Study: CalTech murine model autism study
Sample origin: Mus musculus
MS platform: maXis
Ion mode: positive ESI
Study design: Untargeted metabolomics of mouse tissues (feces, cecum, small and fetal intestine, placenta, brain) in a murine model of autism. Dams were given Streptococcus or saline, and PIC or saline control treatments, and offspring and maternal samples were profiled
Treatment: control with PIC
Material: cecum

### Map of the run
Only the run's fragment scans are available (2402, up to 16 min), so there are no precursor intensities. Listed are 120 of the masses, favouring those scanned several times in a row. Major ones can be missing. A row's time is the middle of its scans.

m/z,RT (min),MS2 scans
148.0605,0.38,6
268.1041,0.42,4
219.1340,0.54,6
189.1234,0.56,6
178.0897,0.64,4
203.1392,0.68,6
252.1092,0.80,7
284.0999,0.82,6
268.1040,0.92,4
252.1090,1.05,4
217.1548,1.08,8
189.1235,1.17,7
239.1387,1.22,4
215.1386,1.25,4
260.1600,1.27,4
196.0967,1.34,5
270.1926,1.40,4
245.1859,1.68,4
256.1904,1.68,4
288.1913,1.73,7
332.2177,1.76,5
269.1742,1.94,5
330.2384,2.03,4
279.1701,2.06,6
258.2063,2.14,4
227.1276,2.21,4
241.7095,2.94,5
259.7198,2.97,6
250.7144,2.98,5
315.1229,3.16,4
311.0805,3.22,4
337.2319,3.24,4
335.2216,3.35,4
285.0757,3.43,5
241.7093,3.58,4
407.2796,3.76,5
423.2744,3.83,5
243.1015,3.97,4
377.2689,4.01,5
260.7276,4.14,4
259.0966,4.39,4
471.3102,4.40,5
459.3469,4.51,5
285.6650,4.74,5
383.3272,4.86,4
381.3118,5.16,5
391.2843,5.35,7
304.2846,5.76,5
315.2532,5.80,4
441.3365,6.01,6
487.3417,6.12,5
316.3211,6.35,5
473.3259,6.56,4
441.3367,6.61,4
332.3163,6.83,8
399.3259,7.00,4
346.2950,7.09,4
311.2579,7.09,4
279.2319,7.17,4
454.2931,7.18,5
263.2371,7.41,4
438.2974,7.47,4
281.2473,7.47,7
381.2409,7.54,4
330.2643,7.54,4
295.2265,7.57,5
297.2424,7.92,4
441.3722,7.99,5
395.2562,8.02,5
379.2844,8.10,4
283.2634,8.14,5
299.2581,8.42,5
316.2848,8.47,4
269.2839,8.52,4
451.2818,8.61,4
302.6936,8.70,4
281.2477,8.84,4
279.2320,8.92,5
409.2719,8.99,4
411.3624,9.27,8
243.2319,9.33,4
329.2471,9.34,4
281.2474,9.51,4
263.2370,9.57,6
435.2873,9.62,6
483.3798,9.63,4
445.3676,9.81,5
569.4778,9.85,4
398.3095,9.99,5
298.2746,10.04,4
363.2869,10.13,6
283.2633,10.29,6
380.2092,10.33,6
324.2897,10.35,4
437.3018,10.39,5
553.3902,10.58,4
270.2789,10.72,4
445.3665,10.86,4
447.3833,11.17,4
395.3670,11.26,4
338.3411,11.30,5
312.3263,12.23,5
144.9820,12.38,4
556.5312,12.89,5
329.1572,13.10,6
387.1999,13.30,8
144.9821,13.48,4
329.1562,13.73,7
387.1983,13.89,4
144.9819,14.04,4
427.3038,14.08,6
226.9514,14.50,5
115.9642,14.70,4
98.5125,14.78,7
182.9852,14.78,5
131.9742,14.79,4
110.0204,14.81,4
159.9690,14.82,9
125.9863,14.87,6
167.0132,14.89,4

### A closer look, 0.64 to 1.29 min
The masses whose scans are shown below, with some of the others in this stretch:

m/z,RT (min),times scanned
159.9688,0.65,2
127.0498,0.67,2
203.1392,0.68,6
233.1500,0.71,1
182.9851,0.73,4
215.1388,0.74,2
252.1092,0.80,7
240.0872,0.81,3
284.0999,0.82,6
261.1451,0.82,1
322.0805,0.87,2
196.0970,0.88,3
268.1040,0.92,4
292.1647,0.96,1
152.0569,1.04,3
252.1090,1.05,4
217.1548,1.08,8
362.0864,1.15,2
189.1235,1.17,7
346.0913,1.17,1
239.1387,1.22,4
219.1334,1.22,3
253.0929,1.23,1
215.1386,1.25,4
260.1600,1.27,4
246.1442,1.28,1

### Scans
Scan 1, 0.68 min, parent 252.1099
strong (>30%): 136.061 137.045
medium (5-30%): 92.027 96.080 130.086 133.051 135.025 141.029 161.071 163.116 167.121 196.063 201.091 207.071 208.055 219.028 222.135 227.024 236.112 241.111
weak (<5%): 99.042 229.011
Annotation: [M+H]+ of C10H13N5O3; a weak lead is cordycepin, Nc1ncnc2c1ncn2C1OC(CO)CC1O or something close to it.
Peaks: 161.071 C9H9N2O+ (loss of CH5N3O2); 141.029 C5H5N2O3+; 137.045 C5H5N4O+; 136.061 C5H6N5+; 133.051 C6H5N4+; 130.086 C6H12NO2+; 96.080 C6H10N+
Structure candidates for C10H13N5O3 [M+H]+, most likely first: 0.10 cordycepin, Nc1ncnc2c1ncn2C1OC(CO)CC1O; 0.90 not listed

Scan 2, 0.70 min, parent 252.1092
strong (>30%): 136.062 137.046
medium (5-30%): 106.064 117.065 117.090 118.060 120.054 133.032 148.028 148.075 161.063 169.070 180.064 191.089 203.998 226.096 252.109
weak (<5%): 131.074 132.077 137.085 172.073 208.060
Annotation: [M+H]+ of C10H13N5O3; a weak lead is cordycepin, Nc1ncnc2c1ncn2C1OC(CO)CC1O or something close to it.
Peaks: 252.109 precursor; 172.073 C6H10N3O3+ (loss of C4H4N2); 137.046 C5H5N4O+; 136.062 C5H6N5+; 132.077 C4H10N3O2+; 118.060 C3H8N3O2+; 117.065 C4H9N2O2+
Structure candidates for C10H13N5O3 [M+H]+, most likely first: 0.34 cordycepin, Nc1ncnc2c1ncn2C1OC(CO)CC1O; 0.03 5'-deoxyadenosine, CC1OC(n2cnc3c(N)ncnc32)C(O)C1O; 0.63 not listed

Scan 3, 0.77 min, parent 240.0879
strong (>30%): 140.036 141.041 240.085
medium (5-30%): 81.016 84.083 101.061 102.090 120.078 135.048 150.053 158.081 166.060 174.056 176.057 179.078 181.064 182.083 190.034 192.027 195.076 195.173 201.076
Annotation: Ion formula probably C11H14NO5+. A better scan would help confirm this.

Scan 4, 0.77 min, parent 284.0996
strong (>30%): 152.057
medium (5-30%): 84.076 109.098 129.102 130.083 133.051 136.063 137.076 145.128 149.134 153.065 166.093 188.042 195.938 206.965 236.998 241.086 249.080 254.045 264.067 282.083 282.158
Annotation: Ion formula probably C10H14N5O5+.
Peaks: 152.057 C5H6N5O+; 136.063 C5H6N5+; 133.051 C6H5N4+
Structure candidates for C10H13N5O5 [M+H]+, most likely first: 0.07 Guanosine, Nc1nc2c(ncn2C2OC(CO)C(O)C2O)c(=O)[nH]1; 0.04 Crotonoside, Nc1nc(O)nc2c1ncn2C1OC(CO)C(O)C1O; 0.89 not listed

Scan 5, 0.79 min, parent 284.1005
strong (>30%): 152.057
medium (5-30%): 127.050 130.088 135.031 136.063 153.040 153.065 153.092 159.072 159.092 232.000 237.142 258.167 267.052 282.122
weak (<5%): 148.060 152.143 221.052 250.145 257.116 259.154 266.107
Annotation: Likely formula C10H13N5O5 ([M+H]+, ion C10H14N5O5+). Likely class: Purine nucleosides.
Peaks: 153.065 C7H9N2O2+; 153.040 C5H5N4O2+; 152.057 C5H6N5O+; 148.060 C5H10NO4+; 136.063 C5H6N5+; 135.031 C5H3N4O+; 127.050 C5H7N2O2+

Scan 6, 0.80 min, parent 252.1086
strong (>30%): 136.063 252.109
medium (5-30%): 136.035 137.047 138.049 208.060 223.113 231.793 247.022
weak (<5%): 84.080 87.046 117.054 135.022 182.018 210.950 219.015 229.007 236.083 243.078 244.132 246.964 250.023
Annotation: [M+H]+ of C10H13N5O3; best candidate, uncertain: Deoxyadenosine, Nc1ncnc2c1ncn2C1CC(O)C(CO)O1. A better scan would help confirm this.
Peaks: 252.109 precursor; 117.054 C5H9O3+
Structure candidates for C10H13N5O3 [M+H]+, most likely first: 0.56 Deoxyadenosine, Nc1ncnc2c1ncn2C1CC(O)C(CO)O1; 0.04 5'-deoxyadenosine, CC1OC(n2cnc3c(N)ncnc32)C(O)C1O; 0.03 cordycepin, Nc1ncnc2c1ncn2C1OC(CO)CC1O; 0.37 not listed

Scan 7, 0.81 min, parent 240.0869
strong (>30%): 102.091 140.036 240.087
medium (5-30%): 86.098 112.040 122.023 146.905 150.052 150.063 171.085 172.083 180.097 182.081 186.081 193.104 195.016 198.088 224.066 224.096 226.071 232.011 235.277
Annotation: Ion formula probably C11H14NO5+. A better scan would help confirm this.

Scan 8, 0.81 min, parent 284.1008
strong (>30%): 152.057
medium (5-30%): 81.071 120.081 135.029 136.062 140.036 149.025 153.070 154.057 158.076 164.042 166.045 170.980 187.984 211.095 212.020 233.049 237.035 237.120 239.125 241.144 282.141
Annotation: Likely formula C10H13N5O5 ([M+H]+, ion C10H14N5O5+). A better scan would help confirm this.
Peaks: 166.045 C3H8N3O5+; 152.057 C5H6N5O+; 120.081 C8H10N+; 81.071 C6H9+
Structure candidates for C10H13N5O5 [M+H]+, most likely first: 0.11 Guanosine, Nc1nc2c(ncn2C2OC(CO)C(O)C2O)c(=O)[nH]1; 0.04 Nc1c2ncn(C3OC(CO)C(O)C3O)c2nc[n+]1[O-]; 0.03 Crotonoside, Nc1nc(O)nc2c1ncn2C1OC(CO)C(O)C1O; 0.82 not listed

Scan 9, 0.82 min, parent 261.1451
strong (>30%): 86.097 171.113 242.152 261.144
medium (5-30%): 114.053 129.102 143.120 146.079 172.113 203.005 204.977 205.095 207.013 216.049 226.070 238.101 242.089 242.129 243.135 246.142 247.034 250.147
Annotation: Ion formula probably C11H21N2O5+. A better scan would help confirm this.

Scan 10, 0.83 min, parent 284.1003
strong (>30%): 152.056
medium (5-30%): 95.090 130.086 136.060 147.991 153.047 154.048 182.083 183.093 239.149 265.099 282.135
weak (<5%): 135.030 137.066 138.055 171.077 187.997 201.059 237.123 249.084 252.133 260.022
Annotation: Likely formula C10H13N5O5 ([M+H]+, ion C10H14N5O5+). A better scan would help confirm this.
Peaks: 171.077 C7H11N2O3+; 152.056 C5H6N5O+; 138.055 C7H8NO2+; 136.060 C4H10NO4+; 130.086 C6H12NO2+
Structure candidates for C10H13N5O5 [M+H]+, most likely first: 0.11 Guanosine, Nc1nc2c(ncn2C2OC(CO)C(O)C2O)c(=O)[nH]1; 0.04 Nc1c2ncn(C3OC(CO)C(O)C3O)c2nc[n+]1[O-]; 0.03 Crotonoside, Nc1nc(O)nc2c1ncn2C1OC(CO)C(O)C1O; 0.82 not listed

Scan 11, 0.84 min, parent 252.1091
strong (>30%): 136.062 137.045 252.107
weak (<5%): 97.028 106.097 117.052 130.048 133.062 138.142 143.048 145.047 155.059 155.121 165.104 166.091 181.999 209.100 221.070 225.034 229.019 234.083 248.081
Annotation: [M+H]+ of C10H13N5O3; best candidate, uncertain: Deoxyadenosine, Nc1ncnc2c1ncn2C1CC(O)C(CO)O1.
Peaks: 252.107 precursor; 137.045 C5H5N4O+; 136.062 C5H6N5+
Structure candidates for C10H13N5O3 [M+H]+, most likely first: 0.51 Deoxyadenosine, Nc1ncnc2c1ncn2C1CC(O)C(CO)O1; 0.10 cordycepin, Nc1ncnc2c1ncn2C1OC(CO)CC1O; 0.07 5'-deoxyadenosine, CC1OC(n2cnc3c(N)ncnc32)C(O)C1O; 0.32 not listed

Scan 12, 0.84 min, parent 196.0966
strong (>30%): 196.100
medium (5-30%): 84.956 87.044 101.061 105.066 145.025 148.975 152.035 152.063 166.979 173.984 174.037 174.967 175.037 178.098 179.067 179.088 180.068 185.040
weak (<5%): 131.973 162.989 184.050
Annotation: Fragments with one fitting formula: 101.061 C5H9O2+, 87.044 C4H7O2+. Formula: undetermined. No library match.

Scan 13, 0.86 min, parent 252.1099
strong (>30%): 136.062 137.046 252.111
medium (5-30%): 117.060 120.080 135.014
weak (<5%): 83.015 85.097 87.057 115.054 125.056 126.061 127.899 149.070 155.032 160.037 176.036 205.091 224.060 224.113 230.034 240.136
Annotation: [M+H]+ of C10H13N5O3; best candidate, uncertain: Deoxyadenosine, Nc1ncnc2c1ncn2C1CC(O)C(CO)O1.
Peaks: 252.111 precursor; 137.046 C5H5N4O+; 136.062 C5H6N5+; 120.080 C8H10N+
Structure candidates for C10H13N5O3 [M+H]+, most likely first: 0.50 Deoxyadenosine, Nc1ncnc2c1ncn2C1CC(O)C(CO)O1; 0.10 cordycepin, Nc1ncnc2c1ncn2C1OC(CO)CC1O; 0.07 5'-deoxyadenosine, CC1OC(n2cnc3c(N)ncnc32)C(O)C1O; 0.33 not listed

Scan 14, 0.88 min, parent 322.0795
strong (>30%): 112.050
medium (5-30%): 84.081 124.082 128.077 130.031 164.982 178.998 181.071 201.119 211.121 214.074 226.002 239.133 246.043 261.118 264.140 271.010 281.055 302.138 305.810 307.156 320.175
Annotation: Ion formula probably C11H16NO10+. A better scan would help confirm this. Some main peaks are unassigned, so the spectrum may be mixed.

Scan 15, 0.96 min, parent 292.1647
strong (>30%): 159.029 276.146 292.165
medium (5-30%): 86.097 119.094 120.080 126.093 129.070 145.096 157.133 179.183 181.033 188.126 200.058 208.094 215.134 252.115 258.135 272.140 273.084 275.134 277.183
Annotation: Fragments with one fitting formula: 129.070 C10H9+, 86.097 C5H12N+. Often a marker: 86.097 (leucine or isoleucine immonium); isomers are possible. Formula: undetermined. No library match.

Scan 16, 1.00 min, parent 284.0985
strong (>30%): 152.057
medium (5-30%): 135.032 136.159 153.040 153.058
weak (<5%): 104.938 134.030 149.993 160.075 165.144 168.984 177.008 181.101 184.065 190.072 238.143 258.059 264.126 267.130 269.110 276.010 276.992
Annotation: Likely formula C10H13N5O5 ([M+H]+, ion C10H14N5O5+). Likely class: Purine nucleosides.
Peaks: 153.040 C5H5N4O2+; 152.057 C5H6N5O+
Structure candidates for C10H13N5O5 [M+H]+, most likely first: 0.09 Guanosine, Nc1nc2c(ncn2C2OC(CO)C(O)C2O)c(=O)[nH]1; 0.04 Crotonoside, Nc1nc(O)nc2c1ncn2C1OC(CO)C(O)C1O; 0.04 7-beta-Ribofuranosylguanine, Nc1nc2ncn(C3OC(CO)C(O)C3O)c2c(=O)[nH]1; 0.83 not listed

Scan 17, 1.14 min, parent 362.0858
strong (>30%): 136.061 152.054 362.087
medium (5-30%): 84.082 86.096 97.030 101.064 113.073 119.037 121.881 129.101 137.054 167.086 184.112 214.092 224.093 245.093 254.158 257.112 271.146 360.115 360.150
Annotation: Fragments with one fitting formula: 86.096 C5H12N+, 84.082 C5H10N+. Often a marker: 84.082 (lysine or pipecolate immonium); isomers are possible. Formula: undetermined. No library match.

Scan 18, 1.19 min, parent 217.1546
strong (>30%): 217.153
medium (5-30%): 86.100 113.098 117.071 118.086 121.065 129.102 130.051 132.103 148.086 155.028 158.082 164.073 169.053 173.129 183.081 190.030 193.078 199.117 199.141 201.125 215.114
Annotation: Ion formula probably C10H21N2O3+. A better scan would help confirm this.

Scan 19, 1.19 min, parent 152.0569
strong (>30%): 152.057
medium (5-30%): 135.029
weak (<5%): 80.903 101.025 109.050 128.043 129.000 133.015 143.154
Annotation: Composition C5H6N5O+; not identified further.
Peaks: 152.057 precursor; 135.029 C5H3N4O+ (loss of NH3); 109.050 C4H5N4+ (loss of HNCO)

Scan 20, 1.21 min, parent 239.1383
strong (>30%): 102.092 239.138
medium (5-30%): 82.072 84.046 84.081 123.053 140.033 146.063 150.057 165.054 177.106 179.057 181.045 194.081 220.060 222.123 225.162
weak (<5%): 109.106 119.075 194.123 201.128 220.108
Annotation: Ion formula probably C12H19N2O3+.

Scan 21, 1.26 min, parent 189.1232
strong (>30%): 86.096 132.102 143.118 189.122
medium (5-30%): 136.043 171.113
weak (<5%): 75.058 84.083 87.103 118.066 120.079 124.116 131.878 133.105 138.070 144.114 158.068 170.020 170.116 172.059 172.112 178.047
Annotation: Composition C8H17N2O3+; not identified further.
Peaks: 189.122 precursor; 171.113 C8H15N2O2+ (loss of H2O); 143.118 C7H15N2O+ (loss of CH2O2); 132.102 C6H14NO2+ (loss of C2H3NO); 118.066 C8H8N+; 86.096 C5H12N+

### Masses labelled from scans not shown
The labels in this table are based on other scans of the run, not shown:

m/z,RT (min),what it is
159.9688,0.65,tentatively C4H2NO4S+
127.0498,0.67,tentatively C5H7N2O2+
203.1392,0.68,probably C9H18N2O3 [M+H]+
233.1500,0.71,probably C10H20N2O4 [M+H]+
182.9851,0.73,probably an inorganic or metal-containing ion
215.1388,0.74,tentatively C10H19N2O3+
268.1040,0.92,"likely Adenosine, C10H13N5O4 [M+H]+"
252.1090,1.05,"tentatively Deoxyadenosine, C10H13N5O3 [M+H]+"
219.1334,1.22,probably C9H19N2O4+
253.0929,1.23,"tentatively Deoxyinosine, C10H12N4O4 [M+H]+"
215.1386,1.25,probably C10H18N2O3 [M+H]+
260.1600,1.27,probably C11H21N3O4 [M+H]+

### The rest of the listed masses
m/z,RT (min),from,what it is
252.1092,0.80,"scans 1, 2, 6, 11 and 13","tentatively cordycepin or an isomer, C10H13N5O3 [M+H]+"
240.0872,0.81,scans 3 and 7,tentatively C11H14NO5+
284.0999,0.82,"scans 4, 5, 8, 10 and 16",probably C10H13N5O5 [M+H]+
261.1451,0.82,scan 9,tentatively C11H21N2O5+
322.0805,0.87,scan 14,tentatively C11H16NO10+ (the spectrum may be mixed)
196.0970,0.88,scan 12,unknown
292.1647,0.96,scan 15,unknown
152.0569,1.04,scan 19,C5H6N5O+
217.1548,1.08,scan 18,tentatively C10H21N2O3+
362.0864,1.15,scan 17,unknown
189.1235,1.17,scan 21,C8H17N2O3+
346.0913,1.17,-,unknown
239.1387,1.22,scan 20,tentatively C12H19N2O3+
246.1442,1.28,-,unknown